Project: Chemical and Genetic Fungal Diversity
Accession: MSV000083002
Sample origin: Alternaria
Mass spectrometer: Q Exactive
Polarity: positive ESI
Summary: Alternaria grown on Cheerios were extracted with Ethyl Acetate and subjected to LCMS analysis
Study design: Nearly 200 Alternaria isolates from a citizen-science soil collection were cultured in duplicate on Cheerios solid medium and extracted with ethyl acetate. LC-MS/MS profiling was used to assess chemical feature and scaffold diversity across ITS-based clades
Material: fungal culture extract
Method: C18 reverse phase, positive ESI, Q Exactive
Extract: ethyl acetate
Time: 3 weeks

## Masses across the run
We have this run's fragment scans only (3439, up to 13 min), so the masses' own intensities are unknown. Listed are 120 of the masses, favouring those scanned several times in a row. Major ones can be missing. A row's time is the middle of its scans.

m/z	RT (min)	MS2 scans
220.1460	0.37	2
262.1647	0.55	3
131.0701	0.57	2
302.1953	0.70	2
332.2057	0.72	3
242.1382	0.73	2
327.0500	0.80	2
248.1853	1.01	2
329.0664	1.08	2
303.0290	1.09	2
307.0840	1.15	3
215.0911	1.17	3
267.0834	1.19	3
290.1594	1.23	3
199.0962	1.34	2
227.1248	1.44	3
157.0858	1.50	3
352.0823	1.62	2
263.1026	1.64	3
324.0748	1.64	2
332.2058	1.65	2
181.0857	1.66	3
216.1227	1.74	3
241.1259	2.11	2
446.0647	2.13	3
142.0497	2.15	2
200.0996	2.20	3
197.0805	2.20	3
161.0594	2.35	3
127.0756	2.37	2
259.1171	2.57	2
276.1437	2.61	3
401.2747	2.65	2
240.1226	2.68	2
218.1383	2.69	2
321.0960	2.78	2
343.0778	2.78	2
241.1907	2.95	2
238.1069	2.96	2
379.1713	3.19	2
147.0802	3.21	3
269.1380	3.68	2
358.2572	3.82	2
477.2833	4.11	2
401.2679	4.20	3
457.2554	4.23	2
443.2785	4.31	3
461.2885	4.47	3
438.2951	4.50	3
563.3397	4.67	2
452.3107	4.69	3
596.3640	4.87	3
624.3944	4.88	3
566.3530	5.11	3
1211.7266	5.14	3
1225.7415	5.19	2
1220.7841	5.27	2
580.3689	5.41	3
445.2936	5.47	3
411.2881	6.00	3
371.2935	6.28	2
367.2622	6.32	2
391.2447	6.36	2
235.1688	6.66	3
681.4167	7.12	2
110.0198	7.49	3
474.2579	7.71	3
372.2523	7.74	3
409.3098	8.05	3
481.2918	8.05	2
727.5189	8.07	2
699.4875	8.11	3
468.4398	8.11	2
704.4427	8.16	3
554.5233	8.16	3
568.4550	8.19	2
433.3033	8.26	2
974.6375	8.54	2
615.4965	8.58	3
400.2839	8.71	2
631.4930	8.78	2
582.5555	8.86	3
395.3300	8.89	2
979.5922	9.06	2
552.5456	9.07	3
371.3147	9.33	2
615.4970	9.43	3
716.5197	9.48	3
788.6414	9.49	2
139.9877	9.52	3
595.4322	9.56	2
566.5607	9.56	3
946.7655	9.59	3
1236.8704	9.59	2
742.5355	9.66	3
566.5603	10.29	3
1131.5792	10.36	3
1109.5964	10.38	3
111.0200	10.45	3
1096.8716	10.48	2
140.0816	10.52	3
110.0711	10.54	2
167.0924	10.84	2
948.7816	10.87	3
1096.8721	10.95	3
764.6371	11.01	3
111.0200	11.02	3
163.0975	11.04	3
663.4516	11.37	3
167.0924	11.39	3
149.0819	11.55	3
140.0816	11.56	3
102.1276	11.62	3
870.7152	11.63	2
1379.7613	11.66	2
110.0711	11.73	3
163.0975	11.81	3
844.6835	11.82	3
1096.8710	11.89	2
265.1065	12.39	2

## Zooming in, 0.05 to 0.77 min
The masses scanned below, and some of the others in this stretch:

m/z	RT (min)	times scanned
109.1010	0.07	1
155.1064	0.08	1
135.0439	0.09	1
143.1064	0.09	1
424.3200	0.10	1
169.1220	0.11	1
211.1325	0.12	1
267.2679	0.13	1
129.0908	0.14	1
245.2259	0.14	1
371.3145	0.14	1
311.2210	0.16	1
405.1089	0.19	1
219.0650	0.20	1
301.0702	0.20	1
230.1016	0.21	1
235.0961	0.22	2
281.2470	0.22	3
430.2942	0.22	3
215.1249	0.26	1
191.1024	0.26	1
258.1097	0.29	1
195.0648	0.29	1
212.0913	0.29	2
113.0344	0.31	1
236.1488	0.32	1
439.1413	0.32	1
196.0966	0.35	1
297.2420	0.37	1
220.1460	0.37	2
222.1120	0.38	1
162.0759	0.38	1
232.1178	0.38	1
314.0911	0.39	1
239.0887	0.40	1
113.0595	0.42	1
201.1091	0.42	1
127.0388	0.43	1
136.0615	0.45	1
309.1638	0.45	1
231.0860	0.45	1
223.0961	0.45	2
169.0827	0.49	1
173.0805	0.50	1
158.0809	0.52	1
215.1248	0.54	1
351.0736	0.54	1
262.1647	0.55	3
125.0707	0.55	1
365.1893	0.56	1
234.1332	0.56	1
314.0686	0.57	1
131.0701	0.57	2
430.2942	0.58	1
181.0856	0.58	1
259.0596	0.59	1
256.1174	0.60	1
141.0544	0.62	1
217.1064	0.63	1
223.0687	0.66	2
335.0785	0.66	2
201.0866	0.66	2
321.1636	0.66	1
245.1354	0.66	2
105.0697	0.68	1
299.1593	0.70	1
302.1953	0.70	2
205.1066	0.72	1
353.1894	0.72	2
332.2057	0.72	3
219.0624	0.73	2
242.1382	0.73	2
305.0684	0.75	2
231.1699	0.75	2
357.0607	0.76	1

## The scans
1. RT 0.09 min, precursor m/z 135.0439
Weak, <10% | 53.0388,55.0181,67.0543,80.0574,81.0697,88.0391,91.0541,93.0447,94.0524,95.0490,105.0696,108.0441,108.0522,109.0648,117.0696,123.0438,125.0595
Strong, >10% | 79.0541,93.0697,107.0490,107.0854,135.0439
Composition C8H7O2+; not identified further. (p = 1.00).
Annotated peaks: 53.0388 C4H5+ (loss of C4H2O2); 55.0181 C3H3O+ (loss of C5H4O); 79.0541 C6H7+ (loss of C2O2); 91.0541 C7H7+ (loss of CO2); 107.0490 C7H7O+ (loss of CO); 135.0439 C8H7O2+ (precursor)

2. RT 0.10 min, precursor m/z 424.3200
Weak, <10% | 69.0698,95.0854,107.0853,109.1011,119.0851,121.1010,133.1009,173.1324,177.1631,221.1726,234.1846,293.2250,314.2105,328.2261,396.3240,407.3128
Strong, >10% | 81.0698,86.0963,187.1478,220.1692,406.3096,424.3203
Composition C28H42NO2+; not identified further. (p = 0.93).
Annotated peaks: 69.0698 C5H9+; 81.0698 C6H9+; 86.0963 C5H12N+; 95.0854 C7H11+; 107.0853 C8H11+; 109.1011 C8H13+; 119.0851 C9H11+; 121.1010 C9H13+; 133.1009 C10H13+; 173.1324 C13H17+; 177.1631 C13H21+; 187.1478 C14H19+; 220.1692 C14H22NO+; 234.1846 C15H24NO+ (loss of C13H18O); 293.2250 C22H29+ (loss of C6H13NO2); 314.2105 C20H28NO2+ (loss of C8H14); 328.2261 C21H30NO2+ (loss of C7H12); 396.3240 C27H42NO+ (loss of CO); 406.3096 C28H40NO+ (loss of H2O); 424.3203 C28H42NO2+ (precursor)

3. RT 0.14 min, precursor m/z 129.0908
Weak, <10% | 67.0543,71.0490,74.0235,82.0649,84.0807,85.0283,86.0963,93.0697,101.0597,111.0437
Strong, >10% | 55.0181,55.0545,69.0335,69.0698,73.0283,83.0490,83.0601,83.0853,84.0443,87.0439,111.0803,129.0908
Ion C7H13O2+, likely [M+H]+ of C7H12O2; structure open. (p = 0.95).
Ranked candidates for C7H12O2 [M+H]+: 0.21 2-heptenoic acid, CCCCC=CC(=O)O; 0.08 4-methylhex-2-enoic acid, CCC(C)C=CC(=O)O; 0.71 other
Annotated peaks: 55.0181 C3H3O+ (loss of C4H10O); 55.0545 C4H7+ (loss of C3H6O2); 67.0543 C5H7+ (loss of C2H6O2); 69.0335 C4H5O+ (loss of C3H8O); 69.0698 C5H9+ (loss of C2H4O2); 71.0490 C4H7O+ (loss of C3H6O); 73.0283 C3H5O2+ (loss of C4H8); 83.0490 C5H7O+ (loss of C2H6O); 83.0853 C6H11+ (loss of CH2O2); 85.0283 C4H5O2+ (loss of C3H8); 87.0439 C4H7O2+ (loss of C3H6); 93.0697 C7H9+ (loss of 2 H2O); 101.0597 C5H9O2+ (loss of C2H4); 111.0803 C7H11O+ (loss of H2O); 129.0908 C7H13O2+ (precursor)

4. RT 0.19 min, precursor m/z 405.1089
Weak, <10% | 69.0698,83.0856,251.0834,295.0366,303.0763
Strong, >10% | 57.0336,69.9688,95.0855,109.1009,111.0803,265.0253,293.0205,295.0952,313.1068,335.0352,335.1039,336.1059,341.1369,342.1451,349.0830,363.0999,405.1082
Ranked ion formulas (unconfirmed): C20H22O7P+ 0.81; C21H22ClO6+ 0.14. If right, neutral C20H21O7P, [M+H]+. Under C20H22O7P+: fragments: 363.0999 C18H20O6P+, 349.0830 C17H18O6P+, 335.1039 C17H20O5P+, 295.0952 C18H15O4+, 295.0366 C13H12O6P+, 293.0205 C13H10O6P+, 265.0253 C12H10O5P+, 251.0834 C13H16O3P+, 111.0803 C7H11O+, 109.1009 C8H13+, 95.0855 C7H11+, 83.0856 C6H11+, 69.0698 C5H9+, 57.0336 C3H5O+.

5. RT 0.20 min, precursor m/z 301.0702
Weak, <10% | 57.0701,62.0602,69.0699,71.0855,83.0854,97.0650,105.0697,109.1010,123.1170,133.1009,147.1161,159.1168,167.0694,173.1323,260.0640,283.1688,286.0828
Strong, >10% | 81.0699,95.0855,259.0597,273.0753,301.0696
Composition C16H13O6+; not identified further. (p = 0.98).
Annotated peaks: 259.0597 C14H11O5+ (loss of C2H2O); 273.0753 C15H13O5+ (loss of CO); 301.0696 C16H13O6+ (precursor)

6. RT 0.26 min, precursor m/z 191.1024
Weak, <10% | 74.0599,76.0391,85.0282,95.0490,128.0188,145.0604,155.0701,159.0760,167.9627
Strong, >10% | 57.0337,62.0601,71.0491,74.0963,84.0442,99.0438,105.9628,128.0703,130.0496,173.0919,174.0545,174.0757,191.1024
Ion C7H15N2O4+, likely [M+H]+ of C7H14N2O4; structure open. (p = 0.97).
Ranked candidates for C7H14N2O4 [M+H]+: 0.23 n5-(2-hydroxyethyl)-l-glutamine, NC(CCC(=O)NCCO)C(=O)O; 0.09 2-amino-5-(2-aminoethoxy)-5-oxopentanoic acid, NCCOC(=O)CCC(N)C(=O)O; 0.68 other
Annotated peaks: 57.0337 C3H5O+ (loss of C4H10N2O3); 62.0601 C2H8NO+ (loss of C5H7NO3); 71.0491 C4H7O+ (loss of C3H8N2O3); 74.0599 C3H8NO+ (loss of C4H7NO3); 74.0963 C4H12N+ (loss of C3H3NO4); 76.0391 C2H6NO2+ (loss of C5H9NO2); 84.0442 C4H6NO+ (loss of C3H9NO3); 85.0282 C4H5O2+ (loss of C3H10N2O2); 95.0490 C6H7O+; 99.0438 C5H7O2+ (loss of C2H8N2O2); 128.0703 C6H10NO2+ (loss of CH5NO2); 130.0496 C5H8NO3+ (loss of C2H7NO); 145.0604 C5H9N2O3+ (loss of C2H6O); 159.0760 C6H11N2O3+ (loss of CH4O); 173.0919 C7H13N2O3+ (loss of H2O); 174.0757 C7H12NO4+ (loss of NH3); 191.1024 C7H15N2O4+ (precursor)

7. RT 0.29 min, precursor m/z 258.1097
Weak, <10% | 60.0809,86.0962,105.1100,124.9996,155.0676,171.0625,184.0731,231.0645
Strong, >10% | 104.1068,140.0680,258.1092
Level 2: Glycero-3-phosphocholine | C8H21NO6P | [M]+ | C[N+](C)(C)CCOP(=O)(O)OCC(O)CO. Compound class: Lipids and lipid-like molecules > Glycerophospholipids.
Annotated peaks: 60.0809 C3H10N+ (loss of C5H11O6P); 86.0962 C5H12N+ (loss of C3H9O6P); 104.1068 C5H14NO+ (loss of C3H7O5P); 124.9996 C2H6O4P+ (loss of C6H15NO2); 184.0731 C5H15NO4P+ (loss of C3H6O2); 258.1092 C8H21NO6P+ (precursor)

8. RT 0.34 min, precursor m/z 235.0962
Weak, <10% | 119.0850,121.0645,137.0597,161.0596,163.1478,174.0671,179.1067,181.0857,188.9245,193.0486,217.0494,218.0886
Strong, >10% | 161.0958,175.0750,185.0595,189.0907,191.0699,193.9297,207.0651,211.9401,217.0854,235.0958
Ion C13H15O4+, likely [M+H]+ of C13H14O4; structure open. (p = 0.81).
Annotated peaks: 119.0850 C9H11+ (loss of C4H4O4); 121.0645 C8H9O+ (loss of C5H6O3); 161.0958 C11H13O+ (loss of C2H2O3); 175.0750 C11H11O2+ (loss of C2H4O2); 181.0857 C10H13O3+ (loss of C3H2O); 185.0595 C12H9O2+; 189.0907 C12H13O2+ (loss of CH2O2); 191.0699 C11H11O3+ (loss of C2H4O); 193.0486 C10H9O4+ (loss of C3H6); 207.0651 C11H11O4+ (loss of C2H4); 217.0854 C13H13O3+ (loss of H2O); 235.0958 C13H15O4+ (precursor)

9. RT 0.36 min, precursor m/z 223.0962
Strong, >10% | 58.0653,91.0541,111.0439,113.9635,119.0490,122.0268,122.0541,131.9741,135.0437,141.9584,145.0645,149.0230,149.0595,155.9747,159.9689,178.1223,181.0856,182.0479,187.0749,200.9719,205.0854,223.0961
Ion C12H15O4+, likely [M+H]+ of C12H14O4; structure open. (p = 0.95).
Annotated peaks: 91.0541 C7H7+ (loss of C5H8O4); 111.0439 C6H7O2+ (loss of C6H8O2); 119.0490 C8H7O+ (loss of C4H8O3); 135.0437 C8H7O2+ (loss of C4H8O2); 145.0645 C10H9O+ (loss of C2H6O3); 149.0230 C8H5O3+ (loss of C4H10O); 149.0595 C9H9O2+ (loss of C3H6O2); 181.0856 C10H13O3+ (loss of C2H2O); 187.0749 C12H11O2+ (loss of 2 H2O); 205.0854 C12H13O3+ (loss of H2O); 223.0961 C12H15O4+ (precursor)

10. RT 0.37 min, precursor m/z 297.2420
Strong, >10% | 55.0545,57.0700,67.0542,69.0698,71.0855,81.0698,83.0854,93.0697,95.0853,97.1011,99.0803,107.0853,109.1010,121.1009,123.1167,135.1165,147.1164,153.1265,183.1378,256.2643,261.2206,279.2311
Composition C18H33O3+; not identified further. (p = 1.00).
Annotated peaks: 55.0545 C4H7+; 57.0700 C4H9+; 67.0542 C5H7+; 69.0698 C5H9+; 71.0855 C5H11+; 81.0698 C6H9+; 83.0854 C6H11+; 93.0697 C7H9+; 95.0853 C7H11+; 97.1011 C7H13+; 99.0803 C6H11O+ (loss of C12H22O2); 107.0853 C8H11+ (loss of C10H22O3); 109.1010 C8H13+ (loss of C10H20O3); 121.1009 C9H13+ (loss of C9H20O3); 123.1167 C9H15+ (loss of C9H18O3); 135.1165 C10H15+ (loss of C8H18O3); 147.1164 C11H15+; 153.1265 C10H17O+ (loss of C8H16O2); 183.1378 C11H19O2+ (loss of C7H14O); 261.2206 C18H29O+ (loss of 2 H2O); 279.2311 C18H31O2+ (loss of H2O)

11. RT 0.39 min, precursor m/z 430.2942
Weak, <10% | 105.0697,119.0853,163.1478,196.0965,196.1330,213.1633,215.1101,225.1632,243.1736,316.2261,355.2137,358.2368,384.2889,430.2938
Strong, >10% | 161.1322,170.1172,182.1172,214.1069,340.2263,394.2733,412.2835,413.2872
C26H39NO4, [M+H]+, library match (level 2). SMILES Cn1c(O)c(C(=O)C2C3C(C)CC(C)CC3C=CC2C2(C)OC2C)c(O)c1C(C)CC.
Annotated peaks: 105.0697 C8H9+; 119.0853 C9H11+; 161.1322 C12H17+; 163.1478 C12H19+; 170.1172 C9H16NO2+ (*c1c(O)c(C(C)CC)n(C)c1O); 182.1172 C10H16NO2+; 196.0965 C10H14NO3+ (*C(=O)c1c(O)c(C(C)CC)n(C)c1O); 196.1330 C11H18NO2+; 213.1633 C16H21+; 214.1069 C10H16NO4+; 225.1632 C17H21+; 243.1736 C17H23O+ (loss of C9H17NO3); 316.2261 C20H30NO2+ (loss of C6H10O2); 340.2263 C22H30NO2+ (loss of C4H10O2); 358.2368 C22H32NO3+ (*C1C=CC2CC(C)CC(C)C2C1C(=O)c1c(O)c(C(C)CC)n(C)c1O); 384.2889 C25H38NO2+ (loss of CH2O2); 394.2733 C26H36NO2+ (loss of 2 H2O); 412.2835 C26H38NO3+ (loss of H2O); 430.2938 C26H40NO4+ (precursor)

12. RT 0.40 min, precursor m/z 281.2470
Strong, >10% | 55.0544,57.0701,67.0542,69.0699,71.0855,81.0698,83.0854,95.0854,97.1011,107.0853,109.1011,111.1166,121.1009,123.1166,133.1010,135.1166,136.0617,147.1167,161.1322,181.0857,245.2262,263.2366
Tentative: FA 18:2 (C18H32O2, [M+H]+). The chain is known only by its carbons and double bonds. (fatty acid).
Annotated peaks: 57.0701 C4H9+; 67.0542 C5H7+; 69.0699 C5H9+; 71.0855 C5H11+; 81.0698 C6H9+; 83.0854 C6H11+ (loss of C12H22O2); 95.0854 C7H11+ (loss of C11H22O2); 97.1011 C7H13+ (loss of C11H20O2); 107.0853 C8H11+ (loss of C10H22O2); 109.1011 C8H13+ (loss of C10H20O2); 111.1166 C8H15+ (loss of C10H18O2); 121.1009 C9H13+ (loss of C9H20O2); 123.1166 C9H15+ (loss of C9H18O2); 133.1010 C10H13+; 135.1166 C10H15+ (loss of C8H18O2); 147.1167 C11H15+; 245.2262 C18H29+ (loss of 2 H2O); 263.2366 C18H31O+ (loss of H2O)

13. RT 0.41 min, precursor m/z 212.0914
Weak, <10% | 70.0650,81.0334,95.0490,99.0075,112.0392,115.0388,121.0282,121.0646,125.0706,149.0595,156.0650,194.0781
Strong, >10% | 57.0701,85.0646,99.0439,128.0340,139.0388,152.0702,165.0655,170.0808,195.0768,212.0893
Composition C10H14NO4+; not identified further. (p = 0.99).
Annotated peaks: 57.0701 C4H9+ (loss of C6H5NO4); 70.0650 C4H8N+ (loss of C6H6O4); 81.0334 C5H5O+ (loss of C5H9NO3); 85.0646 C5H9O+ (loss of C5H5NO3); 95.0490 C6H7O+ (loss of C4H7NO3); 99.0075 C4H3O3+ (loss of C6H11NO); 99.0439 C5H7O2+ (loss of C5H7NO2); 112.0392 C5H6NO2+ (loss of C5H8O2); 115.0388 C5H7O3+ (loss of C5H7NO); 121.0282 C7H5O2+ (loss of C3H9NO2); 121.0646 C8H9O+ (loss of C2H5NO3); 128.0340 C5H6NO3+ (loss of C5H8O); 139.0388 C7H7O3+ (loss of C3H7NO); 149.0595 C9H9O2+ (loss of CH5NO2); 152.0702 C8H10NO2+ (loss of C2H4O2); 156.0650 C7H10NO3+ (loss of C3H4O); 170.0808 C8H12NO3+ (loss of C2H2O); 212.0893 C10H14NO4+ (precursor)

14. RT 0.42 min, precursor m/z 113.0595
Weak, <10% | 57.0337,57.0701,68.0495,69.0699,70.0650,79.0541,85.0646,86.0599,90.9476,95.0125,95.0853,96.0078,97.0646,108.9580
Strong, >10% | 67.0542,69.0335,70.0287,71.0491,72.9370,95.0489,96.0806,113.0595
Composition C6H9O2+; not identified further. (p = 1.00).
Ranked candidates for C6H10O3 [M+H-H2O]+: 0.14 (Hydroxyethyl)methacrylate, C=C(C)C(=O)OCCO; 0.86 other
Annotated peaks: 57.0337 C3H5O+ (loss of C3H4O); 57.0701 C4H9+ (loss of C2O2); 67.0542 C5H7+ (loss of CH2O2); 69.0335 C4H5O+ (loss of C2H4O); 69.0699 C5H9+ (loss of CO2); 71.0491 C4H7O+ (loss of C2H2O); 85.0646 C5H9O+ (loss of CO); 95.0489 C6H7O+ (loss of H2O); 113.0595 C6H9O2+ (precursor)

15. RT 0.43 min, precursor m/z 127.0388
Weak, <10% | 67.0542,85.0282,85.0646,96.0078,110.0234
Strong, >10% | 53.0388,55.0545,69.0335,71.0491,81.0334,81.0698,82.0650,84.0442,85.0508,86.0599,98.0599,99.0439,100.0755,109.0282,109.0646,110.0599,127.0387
Composition C6H7O3+; not identified further. (p = 1.00).
Annotated peaks: 53.0388 C4H5+ (loss of C2H2O3); 55.0545 C4H7+ (loss of C2O3); 69.0335 C4H5O+ (loss of C2H2O2); 71.0491 C4H7O+ (loss of C2O2); 81.0334 C5H5O+ (loss of CH2O2); 85.0282 C4H5O2+ (loss of C2H2O); 99.0439 C5H7O2+ (loss of CO); 109.0282 C6H5O2+ (loss of H2O); 127.0387 C6H7O3+ (precursor)

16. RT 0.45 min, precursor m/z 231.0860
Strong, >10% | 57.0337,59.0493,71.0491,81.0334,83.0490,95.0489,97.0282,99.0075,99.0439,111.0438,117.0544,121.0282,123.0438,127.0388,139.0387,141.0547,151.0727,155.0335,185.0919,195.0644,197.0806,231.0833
Composition C10H15O6+; not identified further. (p = 0.93).
Annotated peaks: 57.0337 C3H5O+ (loss of C7H10O5); 59.0493 C3H7O+ (loss of C7H8O5); 71.0491 C4H7O+ (loss of C6H8O5); 81.0334 C5H5O+ (loss of C5H10O5); 83.0490 C5H7O+ (loss of C5H8O5); 95.0489 C6H7O+ (loss of C4H8O5); 97.0282 C5H5O2+ (loss of C5H10O4); 99.0075 C4H3O3+ (loss of C6H12O3); 99.0439 C5H7O2+ (loss of C5H8O4); 111.0438 C6H7O2+ (loss of C4H8O4); 117.0544 C5H9O3+ (loss of C5H6O3); 121.0282 C7H5O2+; 123.0438 C7H7O2+ (loss of C3H8O4); 127.0388 C6H7O3+ (loss of C4H8O3); 139.0387 C7H7O3+ (loss of C3H8O3); 141.0547 C7H9O3+ (loss of C3H6O3); 155.0335 C7H7O4+ (loss of C3H8O2); 195.0644 C10H11O4+ (loss of 2 H2O); 231.0833 C10H15O6+ (precursor)

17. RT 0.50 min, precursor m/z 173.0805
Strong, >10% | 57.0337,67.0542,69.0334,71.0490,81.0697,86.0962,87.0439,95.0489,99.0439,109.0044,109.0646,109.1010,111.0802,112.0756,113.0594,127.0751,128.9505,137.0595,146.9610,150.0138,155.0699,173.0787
Precursor ion composition C8H13O4+; no structure assigned.
Annotated peaks: 57.0337 C3H5O+ (loss of C5H8O3); 67.0542 C5H7+ (loss of C3H6O4); 69.0334 C4H5O+ (loss of C4H8O3); 71.0490 C4H7O+ (loss of C4H6O3); 81.0697 C6H9+ (loss of C2H4O4); 87.0439 C4H7O2+ (loss of C4H6O2); 95.0489 C6H7O+ (loss of C2H6O3); 99.0439 C5H7O2+ (loss of C3H6O2); 109.0646 C7H9O+ (loss of CH2O2 + H2O); 111.0802 C7H11O+ (loss of CH2O3); 113.0594 C6H9O2+ (loss of C2H4O2); 127.0751 C7H11O2+ (loss of CH2O2); 137.0595 C8H9O2+ (loss of 2 H2O); 155.0699 C8H11O3+ (loss of H2O); 173.0787 C8H13O4+ (precursor)

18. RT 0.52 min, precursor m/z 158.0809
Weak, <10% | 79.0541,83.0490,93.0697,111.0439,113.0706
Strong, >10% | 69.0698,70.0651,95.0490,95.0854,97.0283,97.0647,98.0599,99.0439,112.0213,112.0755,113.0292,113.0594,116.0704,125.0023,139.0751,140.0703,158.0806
Ion C7H12NO3+, likely [M+H]+ of C7H11NO3; structure open. (p = 0.75).
Ranked candidates for C7H11NO3 [M+H]+: 0.06 N-acetylproline, CC(=O)N1CCCC1C(=O)O; 0.04 2-acetamidopent-2-enoic acid, CCC=C(NC(C)=O)C(=O)O; 0.90 other
Annotated peaks: 69.0698 C5H9+ (loss of C2H3NO3); 70.0651 C4H8N+ (loss of C3H4O3); 79.0541 C6H7+ (loss of CH5NO3); 83.0490 C5H7O+ (loss of C2H5NO2); 95.0490 C6H7O+ (loss of CH5NO2); 97.0283 C5H5O2+ (loss of C2H7NO); 97.0647 C6H9O+ (loss of CH3NO2); 98.0599 C5H8NO+ (loss of C2H4O2); 99.0439 C5H7O2+ (loss of C2H5NO); 111.0439 C6H7O2+ (loss of CH5NO); 112.0755 C6H10NO+ (loss of CH2O2); 113.0594 C6H9O2+ (loss of CH3NO); 116.0704 C5H10NO2+ (loss of C2H2O); 140.0703 C7H10NO2+ (loss of H2O); 158.0806 C7H12NO3+ (precursor)

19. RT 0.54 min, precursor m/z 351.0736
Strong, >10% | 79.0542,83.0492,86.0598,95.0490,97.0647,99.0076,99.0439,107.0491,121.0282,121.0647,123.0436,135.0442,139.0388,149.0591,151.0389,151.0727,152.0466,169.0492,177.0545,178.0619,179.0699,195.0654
Ranked ion formulas (unconfirmed): C16H16ClN2O5+ 0.10. Low-mass fragments fit 169.0492 C8H9O4+, 139.0388 C7H7O3+, 123.0436 C7H7O2+, 121.0647 C8H9O+, 107.0491 C7H7O+, 99.0439 C5H7O2+, 99.0076 C4H3O3+, 97.0647 C6H9O+, 95.0490 C6H7O+, 86.0598 C4H8NO+, 83.0492 C5H7O+, 79.0542 C6H7+.

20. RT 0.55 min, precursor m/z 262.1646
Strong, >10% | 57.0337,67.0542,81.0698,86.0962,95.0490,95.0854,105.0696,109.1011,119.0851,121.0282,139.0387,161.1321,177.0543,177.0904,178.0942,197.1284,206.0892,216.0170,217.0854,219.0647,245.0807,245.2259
Composition C12H24NO5+; not identified further. Another ion of the same compound would help confirm this. (p = 0.95).
Annotated peaks: 57.0337 C3H5O+; 67.0542 C5H7+ (loss of C7H17NO5); 81.0698 C6H9+ (loss of C6H15NO5); 86.0962 C5H12N+ (loss of C7H12O5); 95.0490 C6H7O+; 95.0854 C7H11+ (loss of C5H13NO5); 105.0696 C8H9+; 109.1011 C8H13+ (loss of C4H11NO5); 119.0851 C9H11+; 121.0282 C7H5O2+; 139.0387 C7H7O3+; 177.0904 C11H13O2+

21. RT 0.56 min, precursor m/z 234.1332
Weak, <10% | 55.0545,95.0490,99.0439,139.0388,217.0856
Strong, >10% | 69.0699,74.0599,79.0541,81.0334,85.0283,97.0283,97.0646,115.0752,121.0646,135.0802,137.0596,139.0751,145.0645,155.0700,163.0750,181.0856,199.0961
Composition C10H20NO5+; not identified further. (p = 1.00).
Annotated peaks: 55.0545 C4H7+ (loss of C6H13NO5); 69.0699 C5H9+ (loss of C5H11NO5); 79.0541 C6H7+; 81.0334 C5H5O+; 85.0283 C4H5O2+ (loss of C6H15NO3); 95.0490 C6H7O+; 97.0283 C5H5O2+; 97.0646 C6H9O+ (loss of C4H11NO4); 99.0439 C5H7O2+ (loss of C5H13NO3); 115.0752 C6H11O2+ (loss of C4H9NO3); 121.0646 C8H9O+; 135.0802 C9H11O+; 137.0596 C8H9O2+; 139.0388 C7H7O3+; 139.0751 C8H11O2+; 145.0645 C10H9O+; 155.0700 C8H11O3+; 163.0750 C10H11O2+; 181.0856 C10H13O3+ (loss of 2 H2O + NH3); 199.0961 C10H15O4+ (loss of H2O + NH3)

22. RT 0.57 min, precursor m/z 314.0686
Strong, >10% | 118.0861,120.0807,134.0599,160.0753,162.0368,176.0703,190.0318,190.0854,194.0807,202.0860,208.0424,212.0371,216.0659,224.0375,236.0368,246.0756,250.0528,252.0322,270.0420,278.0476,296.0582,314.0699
Composition C13H16NO6S+; not identified further. (p = 1.00).
Annotated peaks: 118.0861 C5H12NO2+ (loss of C8H4O4S); 120.0807 C8H10N+ (loss of C5H6O6S); 134.0599 C8H8NO+ (loss of C5H8O5S); 160.0753 C10H10NO+ (loss of C3H6O5S); 162.0368 C9H8NS+ (loss of C4H8O6); 176.0703 C10H10NO2+ (loss of C3H6O4S); 190.0318 C10H8NOS+ (loss of C3H8O5); 190.0854 C11H12NO2+ (loss of C2H4O4S); 194.0807 C10H12NO3+ (loss of C3H4O3S); 202.0860 C12H12NO2+ (loss of CH4O4S); 208.0424 C10H10NO2S+ (loss of C3H6O4); 212.0371 C9H10NO3S+ (loss of C4H6O3); 216.0659 C12H10NO3+; 224.0375 C10H10NO3S+ (loss of C3H6O3); 236.0368 C11H10NO3S+ (loss of C2H6O3); 246.0756 C13H12NO4+; 250.0528 C12H12NO3S+ (loss of CH2O2 + H2O); 252.0322 C11H10NO4S+ (loss of C2H6O2); 270.0420 C11H12NO5S+ (loss of C2H4O); 278.0476 C13H12NO4S+ (loss of 2 H2O); 296.0582 C13H14NO5S+ (loss of H2O); 314.0699 C13H16NO6S+ (precursor)

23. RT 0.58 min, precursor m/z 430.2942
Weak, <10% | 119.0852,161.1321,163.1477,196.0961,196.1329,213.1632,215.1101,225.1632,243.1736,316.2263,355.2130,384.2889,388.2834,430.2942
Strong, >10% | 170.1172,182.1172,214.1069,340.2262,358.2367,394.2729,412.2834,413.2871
[M+H]+ of C26H39NO4; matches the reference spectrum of c1(O)c(C(=O)C2C3C(C)CC(C)CC3C=CC2C2(C)OC2C)c(O)c(C(C)CC)n1C.
Annotated peaks: 119.0852 C9H11+; 161.1321 C12H17+; 163.1477 C12H19+; 170.1172 C9H16NO2+ (*c1c(O)c(C(C)CC)n(C)c1O); 182.1172 C10H16NO2+; 196.0961 C10H14NO3+ (*C(=O)c1c(O)c(C(C)CC)n(C)c1O); 196.1329 C11H18NO2+; 213.1632 C16H21+; 214.1069 C10H16NO4+; 225.1632 C17H21+; 243.1736 C17H23O+ (loss of C9H17NO3); 316.2263 C20H30NO2+ (loss of C6H10O2); 340.2262 C22H30NO2+ (loss of C4H10O2); 358.2367 C22H32NO3+ (*C1C=CC2CC(C)CC(C)C2C1C(=O)c1c(O)c(C(C)CC)n(C)c1O); 384.2889 C25H38NO2+ (loss of CH2O2); 388.2834 C24H38NO3+ (loss of C2H2O); 394.2729 C26H36NO2+ (loss of 2 H2O); 412.2834 C26H38NO3+ (loss of H2O); 430.2942 C26H40NO4+ (precursor)

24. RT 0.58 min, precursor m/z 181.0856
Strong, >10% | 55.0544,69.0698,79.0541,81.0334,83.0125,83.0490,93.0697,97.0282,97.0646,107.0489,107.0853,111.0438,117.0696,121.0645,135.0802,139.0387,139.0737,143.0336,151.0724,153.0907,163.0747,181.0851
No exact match. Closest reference: 4-tert-Butylcatechol, CC(C)(C)c1ccc(O)c(O)c1 ([M+H]+ 167.1067), shifted by +13.9793 (+O -H2). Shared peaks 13, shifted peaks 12. So [M+H]+ of C10H12O3. The formula is firmer than the structure.
Annotated peaks: 55.0544 C4H7+ (loss of C6H6O3); 69.0698 C5H9+ (loss of C5H4O3); 79.0541 C6H7+ (loss of C4H6O3); 81.0334 C5H5O+ (loss of C5H8O2); 83.0125 C4H3O2+ (loss of C6H10O); 83.0490 C5H7O+ (loss of C5H6O2); 93.0697 C7H9+ (loss of C3H4O3); 97.0282 C5H5O2+ (loss of C5H8O); 97.0646 C6H9O+ (loss of C4H4O2); 107.0489 C7H7O+ (loss of C3H6O2); 107.0853 C8H11+ (loss of C2H2O3); 111.0438 C6H7O2+ (loss of C4H6O); 121.0645 C8H9O+ (loss of C2H4O2); 135.0802 C9H11O+ (loss of CH2O2); 153.0907 C9H13O2+ (loss of CO); 163.0747 C10H11O2+ (loss of H2O); 181.0851 C10H13O3+ (precursor)

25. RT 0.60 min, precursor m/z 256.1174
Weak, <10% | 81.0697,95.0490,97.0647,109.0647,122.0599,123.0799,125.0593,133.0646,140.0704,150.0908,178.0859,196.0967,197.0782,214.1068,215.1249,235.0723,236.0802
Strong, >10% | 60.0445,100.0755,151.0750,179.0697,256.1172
Composition C12H18NO5+; not identified further. (p = 0.95).
Annotated peaks: 60.0445 C2H6NO+ (loss of C10H12O4); 81.0697 C6H9+ (loss of C6H9NO5); 95.0490 C6H7O+ (loss of C6H11NO4); 97.0647 C6H9O+ (loss of C6H9NO4); 100.0755 C5H10NO+ (loss of C7H8O4); 109.0647 C7H9O+ (loss of C5H9NO4); 122.0599 C7H8NO+ (loss of C5H10O4); 123.0799 C8H11O+ (loss of C4H7NO4); 125.0593 C7H9O2+ (loss of C5H9NO3); 133.0646 C9H9O+ (loss of C3H9NO4); 140.0704 C7H10NO2+ (loss of C5H8O3); 150.0908 C9H12NO+ (loss of C3H6O4); 151.0750 C9H11O2+ (loss of C3H7NO3); 178.0859 C10H12NO2+ (loss of C2H6O3); 179.0697 C10H11O3+ (loss of C2H7NO2); 196.0967 C10H14NO3+ (loss of C2H4O2); 214.1068 C10H16NO4+ (loss of C2H2O); 256.1172 C12H18NO5+ (precursor)

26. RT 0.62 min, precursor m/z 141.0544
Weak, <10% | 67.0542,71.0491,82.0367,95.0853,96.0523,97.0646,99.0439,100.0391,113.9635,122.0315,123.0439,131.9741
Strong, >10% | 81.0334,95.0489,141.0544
Ion C7H9O3+, likely [M+H]+ of C7H8O3; structure open. (p = 0.73).
Ranked candidates for C7H8O3 [M+H]+: 0.11 3-(furan-2-yl)propanoic acid, O=C(O)CCc1ccco1; 0.89 other
Annotated peaks: 67.0542 C5H7+ (loss of C2H2O3); 81.0334 C5H5O+ (loss of C2H4O2); 95.0489 C6H7O+ (loss of CH2O2); 99.0439 C5H7O2+ (loss of C2H2O); 141.0544 C7H9O3+ (precursor)

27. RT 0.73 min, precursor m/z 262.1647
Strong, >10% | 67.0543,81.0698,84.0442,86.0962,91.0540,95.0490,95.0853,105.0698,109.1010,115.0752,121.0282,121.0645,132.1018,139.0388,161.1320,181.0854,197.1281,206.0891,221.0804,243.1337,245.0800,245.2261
Composition C12H24NO5+; not identified further. Another ion of the same compound would help confirm this. (p = 0.94).
Annotated peaks: 67.0543 C5H7+ (loss of C7H17NO5); 81.0698 C6H9+ (loss of C6H15NO5); 84.0442 C4H6NO+ (loss of C8H18O4); 86.0962 C5H12N+ (loss of C7H12O5); 91.0540 C7H7+; 95.0490 C6H7O+; 95.0853 C7H11+ (loss of C5H13NO5); 105.0698 C8H9+; 109.1010 C8H13+ (loss of C4H11NO5); 115.0752 C6H11O2+ (loss of C6H13NO3); 121.0282 C7H5O2+; 121.0645 C8H9O+; 132.1018 C6H14NO2+ (loss of C6H10O3); 139.0388 C7H7O3+; 181.0854 C10H13O3+

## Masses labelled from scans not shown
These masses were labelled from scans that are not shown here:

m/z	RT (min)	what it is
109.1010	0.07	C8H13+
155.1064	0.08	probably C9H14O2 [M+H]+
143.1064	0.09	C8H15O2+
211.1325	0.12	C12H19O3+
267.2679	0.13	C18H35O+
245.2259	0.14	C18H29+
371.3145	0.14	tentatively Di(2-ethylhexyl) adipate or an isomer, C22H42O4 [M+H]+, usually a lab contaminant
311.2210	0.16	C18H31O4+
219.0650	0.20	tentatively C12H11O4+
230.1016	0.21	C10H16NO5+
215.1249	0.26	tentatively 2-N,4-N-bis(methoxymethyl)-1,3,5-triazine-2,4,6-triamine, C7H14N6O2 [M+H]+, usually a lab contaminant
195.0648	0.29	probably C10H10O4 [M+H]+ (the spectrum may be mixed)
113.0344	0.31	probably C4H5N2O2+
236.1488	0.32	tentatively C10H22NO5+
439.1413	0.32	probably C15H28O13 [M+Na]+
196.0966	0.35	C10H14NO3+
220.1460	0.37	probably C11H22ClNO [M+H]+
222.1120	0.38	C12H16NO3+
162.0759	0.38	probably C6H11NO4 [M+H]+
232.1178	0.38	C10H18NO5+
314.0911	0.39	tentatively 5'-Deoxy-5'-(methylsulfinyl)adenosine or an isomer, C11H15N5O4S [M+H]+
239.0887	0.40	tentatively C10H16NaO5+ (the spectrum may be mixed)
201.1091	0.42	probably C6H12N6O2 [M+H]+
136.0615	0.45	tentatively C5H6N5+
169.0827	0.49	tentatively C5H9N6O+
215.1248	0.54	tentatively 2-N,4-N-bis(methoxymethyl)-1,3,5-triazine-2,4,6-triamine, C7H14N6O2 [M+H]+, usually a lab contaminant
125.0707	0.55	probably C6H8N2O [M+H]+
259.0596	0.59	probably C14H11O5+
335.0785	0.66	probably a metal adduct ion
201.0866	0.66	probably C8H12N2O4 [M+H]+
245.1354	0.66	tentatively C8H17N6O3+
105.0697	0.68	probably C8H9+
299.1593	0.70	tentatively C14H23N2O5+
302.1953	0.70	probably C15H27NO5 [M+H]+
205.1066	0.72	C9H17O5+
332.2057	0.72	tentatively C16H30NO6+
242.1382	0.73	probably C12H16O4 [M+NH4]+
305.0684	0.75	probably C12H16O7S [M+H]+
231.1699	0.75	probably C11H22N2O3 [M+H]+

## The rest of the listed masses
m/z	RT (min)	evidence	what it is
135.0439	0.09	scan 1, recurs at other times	C8H7O2+ (perhaps background, or a peak's tail)
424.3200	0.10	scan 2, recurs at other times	C28H42NO2+ (perhaps background, or a peak's tail)
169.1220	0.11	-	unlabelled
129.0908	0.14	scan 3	probably C7H12O2 [M+H]+
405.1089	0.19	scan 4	unlabelled
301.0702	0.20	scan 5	C16H13O6+
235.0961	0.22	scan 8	probably C13H14O4 [M+H]+
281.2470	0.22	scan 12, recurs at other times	tentatively FA 18:2 or an isomer, C18H32O2 [M+H]+ (perhaps background, or a peak's tail)
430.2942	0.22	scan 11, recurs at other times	putatively CCC(C)c1c(O)c(C(=O)C2C3C(C)CC(C)CC3C=CC2C2(C)OC2C)c(O)n1C, C26H39NO4 [M+H]+ (perhaps background, or a peak's tail)
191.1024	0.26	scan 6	probably C7H14N2O4 [M+H]+
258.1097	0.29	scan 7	putatively Glycero-3-phosphocholine, C8H21NO6P [M]+
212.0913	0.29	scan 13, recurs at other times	C10H14NO4+ (perhaps background, or a peak's tail)
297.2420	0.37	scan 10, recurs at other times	C18H33O3+ (perhaps background, or a peak's tail)
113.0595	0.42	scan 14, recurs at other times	C6H9O2+ (perhaps background, or a peak's tail)
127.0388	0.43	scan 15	C6H7O3+
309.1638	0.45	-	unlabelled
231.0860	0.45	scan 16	C10H15O6+
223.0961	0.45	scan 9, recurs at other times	probably C12H14O4 [M+H]+ (perhaps background, or a peak's tail)
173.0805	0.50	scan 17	C8H13O4+
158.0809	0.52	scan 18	probably C7H11NO3 [M+H]+
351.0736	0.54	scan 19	unlabelled
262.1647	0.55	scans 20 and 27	probably C12H24NO5+
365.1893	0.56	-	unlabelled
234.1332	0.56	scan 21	C10H20NO5+
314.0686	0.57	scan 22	C13H16NO6S+
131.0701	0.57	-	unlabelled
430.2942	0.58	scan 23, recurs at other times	putatively CCC(C)c1c(O)c(C(=O)C2C3C(C)CC(C)CC3C=CC2C2(C)OC2C)c(O)n1C, C26H39NO4 [M+H]+ (perhaps background, or a peak's tail)
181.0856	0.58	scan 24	probably C10H12O3 [M+H]+
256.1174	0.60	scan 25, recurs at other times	C12H18NO5+ (perhaps background, or a peak's tail)
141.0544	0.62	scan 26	probably C7H8O3 [M+H]+
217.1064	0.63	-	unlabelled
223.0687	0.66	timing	probably [M+Na]+ of the molecule that gives 201.0866 (C8H12N2O4)
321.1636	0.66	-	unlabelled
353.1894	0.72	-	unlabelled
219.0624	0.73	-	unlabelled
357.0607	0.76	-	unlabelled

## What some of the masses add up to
- At 0.66 min, 2 masses probably come from one molecule, C8H12N2O4: 201.0866 [M+H]+ and 223.0687 [M+Na]+.